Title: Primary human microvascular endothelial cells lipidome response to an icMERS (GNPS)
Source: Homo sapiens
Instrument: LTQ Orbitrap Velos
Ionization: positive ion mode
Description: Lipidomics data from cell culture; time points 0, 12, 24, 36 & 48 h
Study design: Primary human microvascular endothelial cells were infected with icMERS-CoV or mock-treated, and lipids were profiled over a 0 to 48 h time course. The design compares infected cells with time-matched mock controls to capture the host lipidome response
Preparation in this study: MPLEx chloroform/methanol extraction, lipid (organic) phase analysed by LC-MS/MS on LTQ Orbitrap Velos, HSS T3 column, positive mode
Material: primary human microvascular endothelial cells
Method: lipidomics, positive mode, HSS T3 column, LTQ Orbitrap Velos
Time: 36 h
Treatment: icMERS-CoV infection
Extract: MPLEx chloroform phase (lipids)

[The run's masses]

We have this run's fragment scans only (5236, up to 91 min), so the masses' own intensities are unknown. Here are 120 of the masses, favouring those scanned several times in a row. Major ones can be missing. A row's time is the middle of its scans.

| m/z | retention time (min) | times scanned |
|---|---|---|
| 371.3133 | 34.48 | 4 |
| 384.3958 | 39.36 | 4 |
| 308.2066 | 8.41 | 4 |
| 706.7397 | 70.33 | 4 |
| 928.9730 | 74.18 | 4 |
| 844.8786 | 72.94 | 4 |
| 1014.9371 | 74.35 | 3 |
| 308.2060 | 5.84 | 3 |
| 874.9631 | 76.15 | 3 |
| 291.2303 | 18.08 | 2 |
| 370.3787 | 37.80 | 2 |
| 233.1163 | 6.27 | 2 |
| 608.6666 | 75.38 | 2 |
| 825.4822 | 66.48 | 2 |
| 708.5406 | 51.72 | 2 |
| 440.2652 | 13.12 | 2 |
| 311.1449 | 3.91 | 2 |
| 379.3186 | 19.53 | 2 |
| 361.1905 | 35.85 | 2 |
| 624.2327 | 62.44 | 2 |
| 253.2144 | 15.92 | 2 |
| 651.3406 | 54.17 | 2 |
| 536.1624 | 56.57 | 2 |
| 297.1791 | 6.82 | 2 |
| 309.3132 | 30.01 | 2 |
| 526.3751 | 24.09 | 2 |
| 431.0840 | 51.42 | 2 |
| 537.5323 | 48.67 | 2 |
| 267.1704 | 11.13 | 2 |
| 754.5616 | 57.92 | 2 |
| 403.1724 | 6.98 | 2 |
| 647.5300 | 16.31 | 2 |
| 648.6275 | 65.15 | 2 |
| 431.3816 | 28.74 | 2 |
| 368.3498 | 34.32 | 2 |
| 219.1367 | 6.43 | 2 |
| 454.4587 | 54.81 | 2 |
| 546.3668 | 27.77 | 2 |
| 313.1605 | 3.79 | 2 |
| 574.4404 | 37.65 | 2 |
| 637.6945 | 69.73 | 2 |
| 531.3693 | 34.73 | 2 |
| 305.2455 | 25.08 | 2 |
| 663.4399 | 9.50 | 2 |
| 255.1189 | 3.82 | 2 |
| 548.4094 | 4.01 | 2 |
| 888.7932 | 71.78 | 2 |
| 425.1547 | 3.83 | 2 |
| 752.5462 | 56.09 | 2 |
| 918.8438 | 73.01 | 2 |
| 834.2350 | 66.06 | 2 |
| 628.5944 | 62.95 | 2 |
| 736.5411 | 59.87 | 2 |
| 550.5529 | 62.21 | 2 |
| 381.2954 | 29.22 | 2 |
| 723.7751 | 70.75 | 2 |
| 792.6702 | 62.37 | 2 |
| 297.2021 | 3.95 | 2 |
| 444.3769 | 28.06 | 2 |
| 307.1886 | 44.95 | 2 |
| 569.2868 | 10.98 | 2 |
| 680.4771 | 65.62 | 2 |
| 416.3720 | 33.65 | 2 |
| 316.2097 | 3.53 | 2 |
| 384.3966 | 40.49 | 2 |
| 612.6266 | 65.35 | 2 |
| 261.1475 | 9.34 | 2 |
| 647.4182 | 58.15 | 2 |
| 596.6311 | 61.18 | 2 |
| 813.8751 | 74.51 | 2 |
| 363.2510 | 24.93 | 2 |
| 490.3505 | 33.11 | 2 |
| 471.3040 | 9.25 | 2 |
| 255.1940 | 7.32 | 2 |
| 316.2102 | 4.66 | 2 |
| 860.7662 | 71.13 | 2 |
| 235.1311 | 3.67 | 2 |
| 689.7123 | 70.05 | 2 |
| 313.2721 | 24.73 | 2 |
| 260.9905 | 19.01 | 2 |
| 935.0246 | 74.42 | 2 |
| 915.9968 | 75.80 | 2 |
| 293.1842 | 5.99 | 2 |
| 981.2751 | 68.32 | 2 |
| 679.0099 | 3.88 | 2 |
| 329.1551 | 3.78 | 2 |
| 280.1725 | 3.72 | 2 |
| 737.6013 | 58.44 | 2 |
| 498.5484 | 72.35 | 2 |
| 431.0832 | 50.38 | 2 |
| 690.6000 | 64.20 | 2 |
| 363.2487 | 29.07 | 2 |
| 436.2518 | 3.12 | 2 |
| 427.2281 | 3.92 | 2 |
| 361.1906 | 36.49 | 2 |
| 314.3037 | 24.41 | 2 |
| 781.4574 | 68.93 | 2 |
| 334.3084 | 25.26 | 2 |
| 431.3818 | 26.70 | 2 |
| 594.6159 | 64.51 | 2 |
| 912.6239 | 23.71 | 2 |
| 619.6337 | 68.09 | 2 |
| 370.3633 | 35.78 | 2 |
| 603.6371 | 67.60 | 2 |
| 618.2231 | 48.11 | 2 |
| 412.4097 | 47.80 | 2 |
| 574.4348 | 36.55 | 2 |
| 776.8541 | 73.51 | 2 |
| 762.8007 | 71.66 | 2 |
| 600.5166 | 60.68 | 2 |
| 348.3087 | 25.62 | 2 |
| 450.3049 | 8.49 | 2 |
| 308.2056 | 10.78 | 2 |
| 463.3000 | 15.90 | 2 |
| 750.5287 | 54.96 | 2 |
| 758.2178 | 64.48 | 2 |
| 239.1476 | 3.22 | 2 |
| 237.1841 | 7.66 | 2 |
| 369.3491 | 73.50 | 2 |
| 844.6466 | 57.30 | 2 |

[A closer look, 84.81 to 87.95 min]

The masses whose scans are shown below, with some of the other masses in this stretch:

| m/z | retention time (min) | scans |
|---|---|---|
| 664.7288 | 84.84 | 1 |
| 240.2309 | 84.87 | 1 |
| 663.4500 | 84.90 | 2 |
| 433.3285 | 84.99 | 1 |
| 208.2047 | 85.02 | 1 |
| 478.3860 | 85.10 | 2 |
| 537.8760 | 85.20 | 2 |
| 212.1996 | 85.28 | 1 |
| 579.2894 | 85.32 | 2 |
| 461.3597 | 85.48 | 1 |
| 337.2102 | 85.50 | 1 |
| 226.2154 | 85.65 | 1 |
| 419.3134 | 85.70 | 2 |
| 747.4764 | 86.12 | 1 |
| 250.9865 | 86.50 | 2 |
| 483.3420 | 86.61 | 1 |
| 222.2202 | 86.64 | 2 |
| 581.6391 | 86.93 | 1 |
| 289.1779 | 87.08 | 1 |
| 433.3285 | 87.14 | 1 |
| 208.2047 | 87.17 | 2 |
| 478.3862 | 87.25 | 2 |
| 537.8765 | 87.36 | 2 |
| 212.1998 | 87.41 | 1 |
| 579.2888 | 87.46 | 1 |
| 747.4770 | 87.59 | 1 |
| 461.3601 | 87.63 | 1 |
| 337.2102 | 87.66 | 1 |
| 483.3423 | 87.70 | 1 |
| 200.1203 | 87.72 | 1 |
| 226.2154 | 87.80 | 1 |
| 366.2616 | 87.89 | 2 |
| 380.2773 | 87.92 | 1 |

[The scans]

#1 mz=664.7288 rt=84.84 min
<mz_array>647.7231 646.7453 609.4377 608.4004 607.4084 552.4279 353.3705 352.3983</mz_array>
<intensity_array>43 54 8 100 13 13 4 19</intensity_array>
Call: Likely inorganic or metal-containing ion. (p = 0.80)

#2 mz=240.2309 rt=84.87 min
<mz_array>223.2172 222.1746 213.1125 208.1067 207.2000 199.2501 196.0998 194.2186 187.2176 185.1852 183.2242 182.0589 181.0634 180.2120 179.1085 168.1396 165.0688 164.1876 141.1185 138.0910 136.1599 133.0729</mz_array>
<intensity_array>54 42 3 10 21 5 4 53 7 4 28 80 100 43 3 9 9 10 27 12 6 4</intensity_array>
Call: Tentative composition C15H30NO+. Some main peaks are unassigned, so the spectrum may be mixed.

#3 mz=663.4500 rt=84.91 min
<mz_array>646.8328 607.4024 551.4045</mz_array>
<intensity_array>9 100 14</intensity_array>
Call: Ion formula C42H64O4P+; adduct and structure open. This scan alone may not settle the call.

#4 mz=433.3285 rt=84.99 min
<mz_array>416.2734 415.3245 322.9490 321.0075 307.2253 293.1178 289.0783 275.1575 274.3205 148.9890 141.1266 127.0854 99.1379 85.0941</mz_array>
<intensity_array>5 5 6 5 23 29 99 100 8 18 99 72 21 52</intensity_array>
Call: Tentative composition C27H45O4+. Some main peaks are unassigned, so the spectrum may be mixed.

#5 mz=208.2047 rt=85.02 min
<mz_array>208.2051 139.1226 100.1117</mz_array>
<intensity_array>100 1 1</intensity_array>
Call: Ion formula C14H26N+; adduct and structure open. This scan alone may not settle the call. (p = 0.96).
Assigned peaks: m/z 100.1117 C6H14N+ | m/z 208.2051 C14H26N+ (precursor)

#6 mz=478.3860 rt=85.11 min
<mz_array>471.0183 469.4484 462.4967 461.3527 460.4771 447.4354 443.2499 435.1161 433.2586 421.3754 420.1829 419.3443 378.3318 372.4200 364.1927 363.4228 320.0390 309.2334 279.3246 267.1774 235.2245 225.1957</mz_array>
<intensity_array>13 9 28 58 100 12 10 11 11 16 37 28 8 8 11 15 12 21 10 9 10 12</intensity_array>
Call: Tentative composition C29H52NO4+. This scan alone may not settle the call.

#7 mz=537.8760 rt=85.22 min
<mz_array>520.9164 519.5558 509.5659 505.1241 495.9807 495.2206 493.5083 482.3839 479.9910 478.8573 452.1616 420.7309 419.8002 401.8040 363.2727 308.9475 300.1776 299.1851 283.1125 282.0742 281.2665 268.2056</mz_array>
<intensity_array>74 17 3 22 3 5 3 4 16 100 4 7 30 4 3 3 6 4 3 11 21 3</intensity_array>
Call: Likely inorganic or metal-containing ion. This scan alone may not settle the call. (p = 0.78)

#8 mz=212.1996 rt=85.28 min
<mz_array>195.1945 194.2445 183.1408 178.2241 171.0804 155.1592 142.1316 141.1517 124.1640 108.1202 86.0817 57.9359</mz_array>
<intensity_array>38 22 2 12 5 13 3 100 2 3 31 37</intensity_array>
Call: Tentative composition C13H26NO+.

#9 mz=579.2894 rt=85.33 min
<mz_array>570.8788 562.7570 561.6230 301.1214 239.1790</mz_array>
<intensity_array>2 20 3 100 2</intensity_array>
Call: Tentative composition C32H44NaO8+. This scan alone may not settle the call. (p = 0.81).
Assigned peaks: m/z 301.1214 C21H17O2+
Structure candidates for C16H22O4 [2M+Na]+, most likely first: Dibutyl phthalate, CCCCOC(=O)c1ccccc1C(=O)OCCCC (0.24) | bis(2-methylpropyl) benzene-1,4-dicarboxylate, CC(C)COC(=O)c1ccc(C(=O)OCC(C)C)cc1 (0.03) | something else (0.73)

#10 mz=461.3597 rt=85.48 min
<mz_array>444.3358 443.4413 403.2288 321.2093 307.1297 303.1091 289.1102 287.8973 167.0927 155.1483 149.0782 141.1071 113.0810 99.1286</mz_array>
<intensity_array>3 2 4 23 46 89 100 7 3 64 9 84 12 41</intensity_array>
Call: Tentative composition C29H49O4+. This ion alone may not settle the call. Some main peaks are unassigned, so the spectrum may be mixed.

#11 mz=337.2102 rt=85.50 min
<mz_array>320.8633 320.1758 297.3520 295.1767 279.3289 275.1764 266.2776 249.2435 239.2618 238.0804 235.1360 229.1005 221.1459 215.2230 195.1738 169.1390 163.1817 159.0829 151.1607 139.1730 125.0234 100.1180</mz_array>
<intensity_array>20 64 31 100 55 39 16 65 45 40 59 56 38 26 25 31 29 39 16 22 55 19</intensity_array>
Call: Tentative composition C18H29N2O4+. Some main peaks are unassigned, so the spectrum may be mixed.

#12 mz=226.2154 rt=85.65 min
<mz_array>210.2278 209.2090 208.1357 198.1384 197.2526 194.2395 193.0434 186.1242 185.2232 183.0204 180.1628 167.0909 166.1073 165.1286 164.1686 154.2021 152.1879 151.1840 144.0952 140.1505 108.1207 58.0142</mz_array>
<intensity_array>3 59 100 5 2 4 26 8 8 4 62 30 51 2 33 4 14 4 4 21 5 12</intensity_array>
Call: Tentative composition C14H28NO+. This scan alone may not settle the call. Some main peaks are unassigned, so the spectrum may be mixed.

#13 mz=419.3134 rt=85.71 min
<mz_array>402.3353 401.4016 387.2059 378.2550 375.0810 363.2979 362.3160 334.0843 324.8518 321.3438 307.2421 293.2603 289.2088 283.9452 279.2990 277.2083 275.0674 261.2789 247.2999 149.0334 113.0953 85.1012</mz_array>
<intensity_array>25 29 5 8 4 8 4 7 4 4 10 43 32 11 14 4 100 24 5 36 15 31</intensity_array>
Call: Tentative composition C26H43O4+. Some main peaks are unassigned, so the spectrum may be mixed.

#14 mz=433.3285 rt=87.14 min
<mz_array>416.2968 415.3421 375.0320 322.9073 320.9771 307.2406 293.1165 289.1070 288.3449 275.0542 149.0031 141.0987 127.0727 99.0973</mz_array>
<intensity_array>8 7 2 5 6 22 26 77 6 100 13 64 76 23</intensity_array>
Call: Tentative composition C27H45O4+. This scan alone may not settle the call. Some main peaks are unassigned, so the spectrum may be mixed.

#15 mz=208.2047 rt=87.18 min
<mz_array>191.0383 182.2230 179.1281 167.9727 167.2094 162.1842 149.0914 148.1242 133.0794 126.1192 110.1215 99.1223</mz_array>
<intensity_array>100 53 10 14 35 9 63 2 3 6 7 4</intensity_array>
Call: Tentative composition C14H26N+. Some main peaks are unassigned, so the spectrum may be mixed.

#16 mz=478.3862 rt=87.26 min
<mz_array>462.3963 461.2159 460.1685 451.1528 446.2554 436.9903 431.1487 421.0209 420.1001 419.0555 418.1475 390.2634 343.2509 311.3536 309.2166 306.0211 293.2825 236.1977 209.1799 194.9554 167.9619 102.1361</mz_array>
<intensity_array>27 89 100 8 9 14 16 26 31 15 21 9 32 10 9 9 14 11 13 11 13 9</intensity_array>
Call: Tentative composition C29H52NO4+. This scan alone may not settle the call. Some main peaks are unassigned, so the spectrum may be mixed.

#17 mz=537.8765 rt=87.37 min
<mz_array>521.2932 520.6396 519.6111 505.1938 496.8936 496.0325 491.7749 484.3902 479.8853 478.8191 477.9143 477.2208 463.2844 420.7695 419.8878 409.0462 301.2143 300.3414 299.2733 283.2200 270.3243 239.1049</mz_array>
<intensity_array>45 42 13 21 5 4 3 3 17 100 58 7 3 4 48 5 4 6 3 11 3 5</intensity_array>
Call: Likely inorganic or metal-containing ion. This scan alone may not settle the call. (p = 0.78)

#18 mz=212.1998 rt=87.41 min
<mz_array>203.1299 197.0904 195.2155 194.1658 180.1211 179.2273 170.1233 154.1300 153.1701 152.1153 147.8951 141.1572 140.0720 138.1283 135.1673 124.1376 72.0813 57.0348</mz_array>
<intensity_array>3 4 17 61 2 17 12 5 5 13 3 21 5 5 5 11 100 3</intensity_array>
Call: Tentative composition C13H26NO+. (p = 0.80).
Assigned peaks: m/z 72.0813 C4H10N+

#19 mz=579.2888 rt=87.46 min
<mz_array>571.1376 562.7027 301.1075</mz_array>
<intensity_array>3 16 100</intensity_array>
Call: Tentative composition C32H44NaO8+. This scan alone may not settle the call. (p = 0.75).
Assigned peaks: m/z 301.1075 C17H17O5+

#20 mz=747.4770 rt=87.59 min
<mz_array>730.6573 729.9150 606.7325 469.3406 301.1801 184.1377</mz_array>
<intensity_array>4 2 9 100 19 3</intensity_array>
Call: Ranked ion formulas (unconfirmed): C39H72O11P+, score 0.14.

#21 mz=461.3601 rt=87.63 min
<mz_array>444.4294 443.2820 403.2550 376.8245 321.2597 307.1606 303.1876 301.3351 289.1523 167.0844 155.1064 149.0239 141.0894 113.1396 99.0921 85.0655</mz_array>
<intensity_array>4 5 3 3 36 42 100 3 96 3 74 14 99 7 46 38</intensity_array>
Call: By mass alone: 155.1064 C9H15O2+, 99.0921 C5H11N2+.

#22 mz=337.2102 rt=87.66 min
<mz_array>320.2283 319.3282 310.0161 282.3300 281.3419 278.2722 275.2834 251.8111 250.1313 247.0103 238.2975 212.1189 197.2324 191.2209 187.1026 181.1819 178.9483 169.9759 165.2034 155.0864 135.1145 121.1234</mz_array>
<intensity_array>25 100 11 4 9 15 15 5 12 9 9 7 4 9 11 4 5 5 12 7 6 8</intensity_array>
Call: Tentative composition C18H29N2O4+. This scan alone may not settle the call. Some main peaks are unassigned, so the spectrum may be mixed.

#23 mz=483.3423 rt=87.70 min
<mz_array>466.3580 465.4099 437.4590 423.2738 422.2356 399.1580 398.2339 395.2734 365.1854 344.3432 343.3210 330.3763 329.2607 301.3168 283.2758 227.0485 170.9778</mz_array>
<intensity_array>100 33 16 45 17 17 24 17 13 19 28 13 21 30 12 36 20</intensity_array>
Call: Tentative composition C29H48NaO4+.

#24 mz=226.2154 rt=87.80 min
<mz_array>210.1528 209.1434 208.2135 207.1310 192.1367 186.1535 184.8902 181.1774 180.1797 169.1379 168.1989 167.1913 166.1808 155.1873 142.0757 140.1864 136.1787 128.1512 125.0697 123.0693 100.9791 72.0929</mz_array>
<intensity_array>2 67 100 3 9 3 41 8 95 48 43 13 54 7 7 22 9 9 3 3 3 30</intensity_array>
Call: Tentative composition C14H28NO+. This ion alone may not settle the call. Some main peaks are unassigned, so the spectrum may be mixed.

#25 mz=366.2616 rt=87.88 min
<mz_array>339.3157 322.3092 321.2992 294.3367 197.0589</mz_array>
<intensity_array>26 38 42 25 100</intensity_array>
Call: Tentative composition C21H36NO4+. This scan alone may not settle the call.

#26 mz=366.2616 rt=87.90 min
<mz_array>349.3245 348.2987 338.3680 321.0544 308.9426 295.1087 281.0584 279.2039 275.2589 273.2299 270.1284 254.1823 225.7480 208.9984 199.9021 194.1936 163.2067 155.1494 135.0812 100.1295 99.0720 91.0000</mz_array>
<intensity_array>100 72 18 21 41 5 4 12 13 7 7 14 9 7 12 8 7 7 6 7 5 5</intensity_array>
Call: Tentative composition C21H36NO4+. This scan alone may not settle the call. Some main peaks are unassigned, so the spectrum may be mixed.

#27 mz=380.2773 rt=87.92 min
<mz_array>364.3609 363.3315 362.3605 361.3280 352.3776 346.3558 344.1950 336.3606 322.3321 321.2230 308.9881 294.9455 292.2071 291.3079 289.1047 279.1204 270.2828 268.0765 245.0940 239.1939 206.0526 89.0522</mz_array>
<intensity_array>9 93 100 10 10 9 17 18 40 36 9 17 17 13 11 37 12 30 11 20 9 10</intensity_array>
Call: Tentative composition C22H38NO4+. Some main peaks are unassigned, so the spectrum may be mixed.

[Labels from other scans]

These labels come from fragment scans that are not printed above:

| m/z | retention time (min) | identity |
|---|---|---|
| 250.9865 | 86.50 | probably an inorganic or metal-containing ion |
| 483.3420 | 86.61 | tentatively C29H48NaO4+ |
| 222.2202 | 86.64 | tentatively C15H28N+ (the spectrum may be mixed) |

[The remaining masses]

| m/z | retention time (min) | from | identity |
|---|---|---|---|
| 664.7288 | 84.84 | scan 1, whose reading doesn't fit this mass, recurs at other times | unlabelled (perhaps background, or a peak's tail) |
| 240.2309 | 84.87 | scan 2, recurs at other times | tentatively C15H30NO+ (the spectrum may be mixed) (perhaps background, or a peak's tail) |
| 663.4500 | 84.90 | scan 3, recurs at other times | probably C42H64O4P+ (perhaps background, or a peak's tail) |
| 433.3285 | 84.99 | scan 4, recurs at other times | tentatively C27H45O4+ (the spectrum may be mixed) (perhaps background, or a peak's tail) |
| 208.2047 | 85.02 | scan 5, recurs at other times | probably C14H26N+ (perhaps background, or a peak's tail) |
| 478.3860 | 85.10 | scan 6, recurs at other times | tentatively C29H52NO4+ (perhaps background, or a peak's tail) |
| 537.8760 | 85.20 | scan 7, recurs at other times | probably an inorganic or metal-containing ion (perhaps background, or a peak's tail) |
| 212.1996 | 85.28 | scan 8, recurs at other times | tentatively C13H26NO+ (perhaps background, or a peak's tail) |
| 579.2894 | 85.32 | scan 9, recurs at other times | tentatively C32H44NaO8+ (perhaps background, or a peak's tail) |
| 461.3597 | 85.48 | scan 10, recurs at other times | tentatively C29H49O4+ (the spectrum may be mixed) (perhaps background, or a peak's tail) |
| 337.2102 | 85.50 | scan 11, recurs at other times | tentatively C18H29N2O4+ (the spectrum may be mixed) (perhaps background, or a peak's tail) |
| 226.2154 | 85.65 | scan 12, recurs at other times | tentatively C14H28NO+ (the spectrum may be mixed) (perhaps background, or a peak's tail) |
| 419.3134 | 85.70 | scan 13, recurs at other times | tentatively C26H43O4+ (the spectrum may be mixed) (perhaps background, or a peak's tail) |
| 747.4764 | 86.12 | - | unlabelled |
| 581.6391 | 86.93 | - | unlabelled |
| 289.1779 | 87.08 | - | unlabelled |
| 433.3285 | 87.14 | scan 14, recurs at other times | tentatively C27H45O4+ (the spectrum may be mixed) (perhaps background, or a peak's tail) |
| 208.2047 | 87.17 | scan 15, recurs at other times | tentatively C14H26N+ (the spectrum may be mixed) (perhaps background, or a peak's tail) |
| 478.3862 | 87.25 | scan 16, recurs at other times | tentatively C29H52NO4+ (the spectrum may be mixed) (perhaps background, or a peak's tail) |
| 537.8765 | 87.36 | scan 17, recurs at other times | probably an inorganic or metal-containing ion (perhaps background, or a peak's tail) |
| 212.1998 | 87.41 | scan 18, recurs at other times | tentatively C13H26NO+ (perhaps background, or a peak's tail) |
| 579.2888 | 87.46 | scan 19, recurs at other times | tentatively C32H44NaO8+ (perhaps background, or a peak's tail) |
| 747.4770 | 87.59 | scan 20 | unlabelled |
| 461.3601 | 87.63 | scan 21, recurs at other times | unlabelled (perhaps background, or a peak's tail) |
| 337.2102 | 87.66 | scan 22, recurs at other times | tentatively C18H29N2O4+ (the spectrum may be mixed) (perhaps background, or a peak's tail) |
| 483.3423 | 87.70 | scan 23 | tentatively C29H48NaO4+ |
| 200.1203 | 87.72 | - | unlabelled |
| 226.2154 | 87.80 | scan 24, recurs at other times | tentatively C14H28NO+ (the spectrum may be mixed) (perhaps background, or a peak's tail) |
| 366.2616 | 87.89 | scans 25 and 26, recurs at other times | tentatively C21H36NO4+ (perhaps background, or a peak's tail) |
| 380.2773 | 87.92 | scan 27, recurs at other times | tentatively C22H38NO4+ (the spectrum may be mixed) (perhaps background, or a peak's tail) |